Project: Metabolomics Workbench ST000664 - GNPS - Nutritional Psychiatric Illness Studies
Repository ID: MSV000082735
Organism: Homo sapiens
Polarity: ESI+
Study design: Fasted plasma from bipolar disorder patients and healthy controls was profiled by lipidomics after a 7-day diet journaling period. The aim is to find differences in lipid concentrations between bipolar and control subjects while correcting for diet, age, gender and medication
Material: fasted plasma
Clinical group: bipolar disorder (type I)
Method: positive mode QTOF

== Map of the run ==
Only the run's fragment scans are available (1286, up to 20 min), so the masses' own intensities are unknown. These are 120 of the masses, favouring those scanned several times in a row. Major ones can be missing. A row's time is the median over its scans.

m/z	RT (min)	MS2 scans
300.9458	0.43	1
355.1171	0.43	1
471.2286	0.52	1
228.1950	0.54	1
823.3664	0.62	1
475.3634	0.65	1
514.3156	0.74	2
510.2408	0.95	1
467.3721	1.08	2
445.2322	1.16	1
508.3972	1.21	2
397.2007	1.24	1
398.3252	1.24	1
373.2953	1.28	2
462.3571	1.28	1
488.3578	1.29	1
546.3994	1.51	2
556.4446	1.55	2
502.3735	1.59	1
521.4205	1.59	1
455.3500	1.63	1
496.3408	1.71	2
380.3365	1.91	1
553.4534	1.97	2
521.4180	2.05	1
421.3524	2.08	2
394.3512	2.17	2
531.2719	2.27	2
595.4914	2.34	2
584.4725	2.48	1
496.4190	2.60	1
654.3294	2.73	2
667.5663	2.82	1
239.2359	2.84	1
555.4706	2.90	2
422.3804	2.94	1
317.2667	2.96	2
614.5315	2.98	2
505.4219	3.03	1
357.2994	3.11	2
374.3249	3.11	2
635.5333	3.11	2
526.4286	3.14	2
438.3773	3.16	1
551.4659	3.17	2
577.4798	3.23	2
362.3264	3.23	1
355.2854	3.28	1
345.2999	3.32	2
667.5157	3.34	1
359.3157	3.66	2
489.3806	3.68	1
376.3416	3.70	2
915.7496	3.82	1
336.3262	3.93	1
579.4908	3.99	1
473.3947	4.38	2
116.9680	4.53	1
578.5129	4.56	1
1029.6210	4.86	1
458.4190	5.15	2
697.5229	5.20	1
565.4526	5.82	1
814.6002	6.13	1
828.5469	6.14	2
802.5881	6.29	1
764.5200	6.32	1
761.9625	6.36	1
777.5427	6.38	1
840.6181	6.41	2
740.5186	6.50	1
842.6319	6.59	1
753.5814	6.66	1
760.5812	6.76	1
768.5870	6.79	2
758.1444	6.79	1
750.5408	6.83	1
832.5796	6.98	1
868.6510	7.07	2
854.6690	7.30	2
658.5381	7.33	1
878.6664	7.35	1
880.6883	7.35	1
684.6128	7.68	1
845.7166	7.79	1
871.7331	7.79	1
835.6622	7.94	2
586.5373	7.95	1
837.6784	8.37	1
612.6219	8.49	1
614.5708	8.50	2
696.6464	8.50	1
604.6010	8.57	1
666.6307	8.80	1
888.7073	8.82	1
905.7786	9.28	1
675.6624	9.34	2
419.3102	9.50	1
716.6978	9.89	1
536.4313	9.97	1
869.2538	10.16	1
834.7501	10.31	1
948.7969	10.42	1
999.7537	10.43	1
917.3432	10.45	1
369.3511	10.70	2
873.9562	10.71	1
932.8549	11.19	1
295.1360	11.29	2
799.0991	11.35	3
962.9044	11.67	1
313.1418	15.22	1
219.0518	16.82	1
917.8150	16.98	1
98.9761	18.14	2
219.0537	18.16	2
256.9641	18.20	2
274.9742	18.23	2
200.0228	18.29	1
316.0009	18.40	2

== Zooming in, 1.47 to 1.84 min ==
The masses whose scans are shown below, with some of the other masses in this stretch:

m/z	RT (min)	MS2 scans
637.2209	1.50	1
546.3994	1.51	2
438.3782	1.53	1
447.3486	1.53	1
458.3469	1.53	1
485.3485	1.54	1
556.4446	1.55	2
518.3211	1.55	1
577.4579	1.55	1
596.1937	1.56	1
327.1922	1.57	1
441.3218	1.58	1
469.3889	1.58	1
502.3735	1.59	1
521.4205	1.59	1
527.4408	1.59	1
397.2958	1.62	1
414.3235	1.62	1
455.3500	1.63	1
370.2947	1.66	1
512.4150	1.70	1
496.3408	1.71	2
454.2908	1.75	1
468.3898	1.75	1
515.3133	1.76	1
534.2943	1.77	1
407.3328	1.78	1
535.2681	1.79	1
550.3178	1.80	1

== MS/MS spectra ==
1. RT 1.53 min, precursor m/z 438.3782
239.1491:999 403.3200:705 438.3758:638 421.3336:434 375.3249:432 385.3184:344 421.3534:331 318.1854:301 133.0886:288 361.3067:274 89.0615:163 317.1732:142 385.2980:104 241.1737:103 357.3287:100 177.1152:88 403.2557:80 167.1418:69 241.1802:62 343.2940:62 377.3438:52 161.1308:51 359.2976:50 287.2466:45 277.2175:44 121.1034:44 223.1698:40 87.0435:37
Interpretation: Best ion formula, uncertain: C23H52NO6+. A better scan would help confirm this.

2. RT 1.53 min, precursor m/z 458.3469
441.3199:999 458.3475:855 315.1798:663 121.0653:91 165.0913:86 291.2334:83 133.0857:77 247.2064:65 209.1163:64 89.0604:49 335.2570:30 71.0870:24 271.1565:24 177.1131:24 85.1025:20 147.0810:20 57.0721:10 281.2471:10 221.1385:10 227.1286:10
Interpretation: Ion C25H48NO6+, likely [M+NH4]+ of C25H44O6; structure open.
Possible structures for C25H44O6 [M+NH4]+ (probability): CCCCCCC(C)(C)c1ccc(OCCOCCOCCOCCOCCO)cc1: 0.50 | CCCCCCCCCc1ccc(OCCOCCOCCOCCOCCO)cc1: 0.06 | CCC(C)CCC(CC)c1ccc(OCCOCCOCCOCCOCCO)cc1: 0.04 | CCCCCC(C)(CC)c1ccc(OCCOCCOCCOCCOCCO)cc1: 0.04 | not listed: 0.36
Peak formulas, by exact mass: 121.0653 = C8H9O+ | 165.0913 = C10H13O2+ | 209.1163 = C12H17O3+ | 247.2064 = C17H27O+ | 315.1798 = C16H27O6+ | 441.3199 = C25H45O6+ | 458.3475 = C25H48NO6+ precursor

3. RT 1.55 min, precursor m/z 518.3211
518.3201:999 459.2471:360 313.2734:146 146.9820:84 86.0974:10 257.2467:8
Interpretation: Tentatively the lipid LPC 16:0 (C24H50NO7P, [M+Na]+).
Peak formulas, by exact mass: 146.9820 = C2H5NaO4P+ | 313.2734 = C19H37O3+ | 459.2471 = C21H41NaO7P+ | 518.3201 = C24H50NNaO7P+ precursor

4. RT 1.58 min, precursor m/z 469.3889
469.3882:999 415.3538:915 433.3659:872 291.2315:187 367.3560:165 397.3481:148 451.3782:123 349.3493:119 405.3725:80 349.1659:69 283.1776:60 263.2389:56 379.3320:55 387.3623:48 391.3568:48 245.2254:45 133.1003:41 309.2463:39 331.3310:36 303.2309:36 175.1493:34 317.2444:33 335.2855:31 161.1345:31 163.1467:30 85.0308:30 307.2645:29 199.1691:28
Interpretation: Ion C28H53O5+, likely [M+H]+ of C28H52O5; structure open.
Peak formulas, by exact mass: 133.1003 = C10H13+ | 245.2254 = C18H29+ | 263.2389 = C18H31O+ | 349.3493 = C24H45O+ | 367.3560 = C24H47O2+ | 387.3623 = C27H47O+ | 391.3568 = C26H47O2+ | 397.3481 = C28H45O+ | 405.3725 = C27H49O2+ | 433.3659 = C28H49O3+ | 451.3782 = C28H51O4+ | 469.3882 = C28H53O5+ precursor

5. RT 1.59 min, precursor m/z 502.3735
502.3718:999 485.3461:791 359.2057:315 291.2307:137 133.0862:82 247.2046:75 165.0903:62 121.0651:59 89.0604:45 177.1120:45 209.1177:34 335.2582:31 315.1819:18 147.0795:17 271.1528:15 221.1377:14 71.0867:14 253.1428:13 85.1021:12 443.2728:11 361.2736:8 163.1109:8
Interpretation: Ion C27H52NO7+, likely [M+NH4]+ of C27H48O7; structure open.
Possible structures for C27H48O7 [M+NH4]+ (probability): CCCCCCC(C)(C)c1ccc(OCCOCCOCCOCCOCCOCCO)cc1: 0.13 | CCCCCCCCCc1ccc(OCCOCCOCCOCCOCCOCCO)cc1: 0.12 | not listed: 0.75
Peak formulas, by exact mass: 121.0651 = C8H9O+ | 165.0903 = C10H13O2+ | 209.1177 = C12H17O3+ | 247.2046 = C17H27O+ | 359.2057 = C18H31O7+ | 485.3461 = C27H49O7+ | 502.3718 = C27H52NO7+ precursor

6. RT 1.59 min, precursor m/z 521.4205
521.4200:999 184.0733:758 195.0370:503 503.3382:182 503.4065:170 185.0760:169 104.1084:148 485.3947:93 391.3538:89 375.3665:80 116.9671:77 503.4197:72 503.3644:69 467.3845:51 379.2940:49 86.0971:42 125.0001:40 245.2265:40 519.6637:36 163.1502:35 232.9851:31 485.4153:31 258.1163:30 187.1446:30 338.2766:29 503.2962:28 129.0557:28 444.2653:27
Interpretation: Mass differences fit C6H10O4 to 375.3665. Small ions: 104.1084 C5H14NO+, 86.0971 C5H12N+. Possible markers: 104.1084 (choline).

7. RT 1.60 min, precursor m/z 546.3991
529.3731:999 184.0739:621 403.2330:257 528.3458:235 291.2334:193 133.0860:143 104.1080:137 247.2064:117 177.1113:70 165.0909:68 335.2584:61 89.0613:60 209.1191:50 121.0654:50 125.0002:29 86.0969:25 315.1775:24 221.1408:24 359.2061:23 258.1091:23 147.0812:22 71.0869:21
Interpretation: Small ions: 104.1080 C5H14NO+.

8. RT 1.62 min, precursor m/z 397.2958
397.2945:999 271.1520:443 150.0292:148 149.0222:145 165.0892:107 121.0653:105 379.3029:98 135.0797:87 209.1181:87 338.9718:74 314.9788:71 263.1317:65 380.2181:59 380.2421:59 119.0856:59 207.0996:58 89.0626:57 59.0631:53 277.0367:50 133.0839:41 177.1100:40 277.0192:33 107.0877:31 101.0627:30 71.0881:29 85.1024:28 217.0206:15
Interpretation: Best ion formula, uncertain: C23H41O5+. This ion alone may not settle the call.

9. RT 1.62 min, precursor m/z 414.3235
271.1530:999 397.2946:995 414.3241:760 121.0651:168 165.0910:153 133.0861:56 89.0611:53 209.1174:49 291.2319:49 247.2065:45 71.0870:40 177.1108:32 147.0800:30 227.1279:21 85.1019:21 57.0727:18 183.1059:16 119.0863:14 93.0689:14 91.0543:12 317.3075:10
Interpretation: Ion C23H44NO5+, likely [M+NH4]+ of C23H40O5; structure open.
Possible structures for C23H40O5 [M+NH4]+ (probability): CCCCCCC(C)(C)c1ccc(OCCOCCOCCOCCO)cc1: 0.43 | nonoxynol 4, CCCCCCCCCc1ccc(OCCOCCOCCOCCO)cc1: 0.14 | CCCCCC(C)(CC)c1ccc(OCCOCCOCCOCCO)cc1: 0.03 | not listed: 0.40
Peak formulas, by exact mass: 121.0651 = C8H9O+ | 165.0910 = C10H13O2+ | 209.1174 = C12H17O3+ | 271.1530 = C14H23O5+ | 397.2946 = C23H41O5+ | 414.3241 = C23H44NO5+ precursor

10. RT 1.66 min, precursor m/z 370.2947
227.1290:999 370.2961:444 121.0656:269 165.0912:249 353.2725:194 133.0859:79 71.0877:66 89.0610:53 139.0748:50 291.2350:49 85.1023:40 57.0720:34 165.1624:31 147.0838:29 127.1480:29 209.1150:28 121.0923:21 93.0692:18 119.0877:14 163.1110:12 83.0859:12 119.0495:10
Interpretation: Ion C21H40NO4+, likely [M+NH4]+ of C21H36O4; structure open.
Possible structures for C21H36O4 [M+NH4]+ (probability): CCCCCCC(C)(C)c1ccc(OCCOCCOCCO)cc1: 0.43 | 2-[2-[2-(4-nonylphenoxy)ethoxy]ethoxy]ethanol, CCCCCCCCCc1ccc(OCCOCCOCCO)cc1: 0.03 | not listed: 0.54
Peak formulas, by exact mass: 85.1023 = C6H13+ | 121.0656 = C8H9O+ | 139.0748 = C8H11O2+ | 165.0912 = C10H13O2+ | 227.1290 = C12H19O4+ | 370.2961 = C21H40NO4+ precursor

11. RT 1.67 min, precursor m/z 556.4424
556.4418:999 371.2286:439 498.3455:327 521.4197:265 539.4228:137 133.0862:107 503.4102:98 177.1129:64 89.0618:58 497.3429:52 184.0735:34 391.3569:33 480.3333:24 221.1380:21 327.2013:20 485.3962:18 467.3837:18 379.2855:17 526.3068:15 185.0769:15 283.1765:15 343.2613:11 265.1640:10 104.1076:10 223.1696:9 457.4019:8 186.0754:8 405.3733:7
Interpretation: [M+NH4]+ of C28H58O9; a weak lead is Octaethylene glycol monododecyl ether, CCCCCCCCCCCCOCCOCCOCCOCCOCCOCCOCCOCCO or something close to it.

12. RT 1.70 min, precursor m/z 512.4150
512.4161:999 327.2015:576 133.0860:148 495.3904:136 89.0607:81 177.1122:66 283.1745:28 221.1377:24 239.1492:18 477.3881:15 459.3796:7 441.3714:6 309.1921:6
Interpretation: Ion C26H58NO8+, likely [M+NH4]+ of C26H54O8; structure open.
Possible structures for C26H54O8 [M+NH4]+ (probability): Dodecylheptaglycol, CCCCCCCCCCCCOCCOCCOCCOCCOCCOCCOCCO: 0.18 | CCCCCCCCCCC(C)OCCOCCOCCOCCOCCOCCOCCO (in silico): 0.07 | CCCCCCCC(CCCC)OCCOCCOCCOCCOCCOCCOCCO: 0.06 | not listed: 0.69
Peak formulas, by exact mass: 89.0607 = C4H9O2+ | 133.0860 = C6H13O3+ | 177.1122 = C8H17O4+ | 221.1377 = C10H21O5+ | 283.1745 = C12H27O7+ | 327.2015 = C14H31O8+ | 495.3904 = C26H55O8+ | 512.4161 = C26H58NO8+ precursor

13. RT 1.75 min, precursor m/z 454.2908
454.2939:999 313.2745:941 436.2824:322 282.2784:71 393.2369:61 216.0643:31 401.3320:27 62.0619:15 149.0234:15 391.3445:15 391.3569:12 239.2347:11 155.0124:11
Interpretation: LPE 16:0, C21H44NO7P, [M+H]+; lysophosphatidylethanolamine by its class-specific fragments.
Peak formulas, by exact mass: 282.2784 = C18H36NO+ | 313.2745 = C19H37O3+ | 436.2824 = C21H43NO6P+ | 454.2939 = C21H45NO7P+ precursor

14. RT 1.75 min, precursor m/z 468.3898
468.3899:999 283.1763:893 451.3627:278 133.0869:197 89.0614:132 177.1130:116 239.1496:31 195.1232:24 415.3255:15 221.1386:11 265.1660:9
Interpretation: Ion C24H54NO7+, likely [M+NH4]+ of C24H50O7; structure open.
Possible structures for C24H50O7 [M+NH4]+ (probability): Hexaethylene glycol monododecyl ether, CCCCCCCCCCCCOCCOCCOCCOCCOCCOCCO: 0.45 | CCCCCCCCCCC(C)OCCOCCOCCOCCOCCOCCO (in silico): 0.04 | CCCCCCCC(CCCC)OCCOCCOCCOCCOCCOCCO: 0.03 | not listed: 0.48
Peak formulas, by exact mass: 283.1763 = C12H27O7+ | 451.3627 = C24H51O7+ | 468.3899 = C24H54NO7+ precursor

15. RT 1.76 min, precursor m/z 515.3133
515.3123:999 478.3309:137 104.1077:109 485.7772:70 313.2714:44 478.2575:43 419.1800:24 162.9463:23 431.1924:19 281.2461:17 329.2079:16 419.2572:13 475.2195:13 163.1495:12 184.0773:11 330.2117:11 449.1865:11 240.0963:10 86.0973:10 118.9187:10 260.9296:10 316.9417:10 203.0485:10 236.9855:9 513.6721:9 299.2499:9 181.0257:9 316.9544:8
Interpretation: Small ions: 163.1495 C12H19+, 104.1077 C5H14NO+, 86.0973 C5H12N+. Possible markers: 104.1077 (choline).

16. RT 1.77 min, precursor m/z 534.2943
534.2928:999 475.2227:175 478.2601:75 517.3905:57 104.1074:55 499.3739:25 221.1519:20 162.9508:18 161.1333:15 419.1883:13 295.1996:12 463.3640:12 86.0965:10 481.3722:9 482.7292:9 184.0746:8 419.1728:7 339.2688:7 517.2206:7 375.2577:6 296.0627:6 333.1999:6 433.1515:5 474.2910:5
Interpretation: Likely the lipid LPC 16:0 (C24H50NO7P, [M+K]+).
Peak formulas, by exact mass: 86.0965 = C5H12N+ | 104.1074 = C5H14NO+ | 161.1333 = C12H17+ | 475.2227 = C21H41KO7P+ | 534.2928 = C24H50KNO7P+ precursor

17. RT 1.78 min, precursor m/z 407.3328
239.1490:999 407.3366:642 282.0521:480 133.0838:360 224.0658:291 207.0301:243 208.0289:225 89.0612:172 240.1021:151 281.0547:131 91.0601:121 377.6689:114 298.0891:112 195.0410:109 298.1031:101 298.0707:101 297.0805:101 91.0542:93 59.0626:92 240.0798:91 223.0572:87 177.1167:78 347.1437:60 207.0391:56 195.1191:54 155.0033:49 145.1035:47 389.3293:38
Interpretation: The ion is C22H47O6+. A better scan would help confirm this.

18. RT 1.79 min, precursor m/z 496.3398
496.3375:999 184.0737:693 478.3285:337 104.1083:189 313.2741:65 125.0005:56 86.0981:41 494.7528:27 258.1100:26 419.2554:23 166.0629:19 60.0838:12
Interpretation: Appears at about the same time as scan 16, and the two masses fit one molecule, C24H50NO7P, as [M+K]+ there and [M+H]+ here. lysophosphatidylcholine; LPC 16:0; C24H50NO7P; [M+H]+.
Peak formulas, by exact mass: 104.1083 = C5H14NO+ | 125.0005 = C2H6O4P+ | 184.0737 = C5H15NO4P+ | 313.2741 = C19H37O3+ | 478.3285 = C24H49NO6P+ | 496.3375 = C24H51NO7P+ precursor

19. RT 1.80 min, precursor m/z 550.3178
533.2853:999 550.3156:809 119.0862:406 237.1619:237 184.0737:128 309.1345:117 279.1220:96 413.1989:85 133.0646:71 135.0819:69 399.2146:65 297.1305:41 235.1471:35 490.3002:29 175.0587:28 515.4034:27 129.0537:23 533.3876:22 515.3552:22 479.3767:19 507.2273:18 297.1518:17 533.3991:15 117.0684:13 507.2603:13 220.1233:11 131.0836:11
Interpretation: Small ions: 135.0819 C9H11O+, 119.0862 C9H11+.

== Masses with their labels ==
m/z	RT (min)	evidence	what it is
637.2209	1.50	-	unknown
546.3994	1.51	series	probably a PEG-type polymer or detergent, in a series with steps of C2H4O
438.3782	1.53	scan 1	tentatively C23H52NO6+
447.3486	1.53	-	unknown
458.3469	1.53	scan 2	probably C25H44O6 [M+NH4]+, in a PEG-type series, so probably a contaminant
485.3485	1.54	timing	probably [M+H]+ of the molecule that gives 502.3735 (C27H48O7), in a PEG-type series, so probably a contaminant
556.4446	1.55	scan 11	tentatively Octaethylene glycol monododecyl ether or an isomer, C28H58O9 [M+NH4]+, usually a lab contaminant
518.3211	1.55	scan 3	tentatively LPC 16:0, C24H50NO7P [M+Na]+
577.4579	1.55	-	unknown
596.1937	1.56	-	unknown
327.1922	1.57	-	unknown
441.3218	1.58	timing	probably [M+H]+ of the molecule that gives 458.3469 (C25H44O6), in a PEG-type series, so probably a contaminant
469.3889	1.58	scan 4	probably C28H52O5 [M+H]+
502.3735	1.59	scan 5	probably C27H48O7 [M+NH4]+, in a PEG-type series, so probably a contaminant
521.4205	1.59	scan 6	unknown
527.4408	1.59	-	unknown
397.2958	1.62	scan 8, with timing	probably [M+H]+ of the molecule that gives 414.3235 (C23H40O5), in a PEG-type series, so probably a contaminant
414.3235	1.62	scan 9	probably C23H40O5 [M+NH4]+, in a PEG-type series, so probably a contaminant
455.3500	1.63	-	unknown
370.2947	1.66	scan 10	probably C21H36O4 [M+NH4]+, in a PEG-type series, so probably a contaminant
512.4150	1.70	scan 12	probably C26H54O8 [M+NH4]+, in a PEG-type series, so probably a contaminant
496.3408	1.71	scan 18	LPC 16:0, C24H50NO7P [M+H]+
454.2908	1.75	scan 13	LPE 16:0, C21H44NO7P [M+H]+
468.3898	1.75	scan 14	probably C24H50O7 [M+NH4]+, in a PEG-type series, so probably a contaminant
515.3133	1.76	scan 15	unknown
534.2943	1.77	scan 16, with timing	probably [M+K]+ of the molecule that gives 496.3408 (LPC 16:0)
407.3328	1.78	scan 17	probably C22H47O6+
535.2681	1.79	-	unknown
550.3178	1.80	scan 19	unknown

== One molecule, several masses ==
- At 1.53 min, 2 masses probably come from one molecule, C25H44O6, in a PEG-type series, so probably a contaminant: 458.3469 [M+NH4]+ and 441.3218 [M+H]+.
- At 1.59 min, 2 masses probably come from one molecule, C27H48O7, in a PEG-type series, so probably a contaminant: 502.3735 [M+NH4]+ and 485.3485 [M+H]+.
- At 1.62 min, 2 masses probably come from one molecule, C23H40O5, in a PEG-type series, so probably a contaminant: 414.3235 [M+NH4]+ and 397.2958 [M+H]+.
- At 1.71 min, 2 masses probably come from one molecule, LPC 16:0 (C24H50NO7P): 496.3408 [M+H]+ and 534.2943 [M+K]+.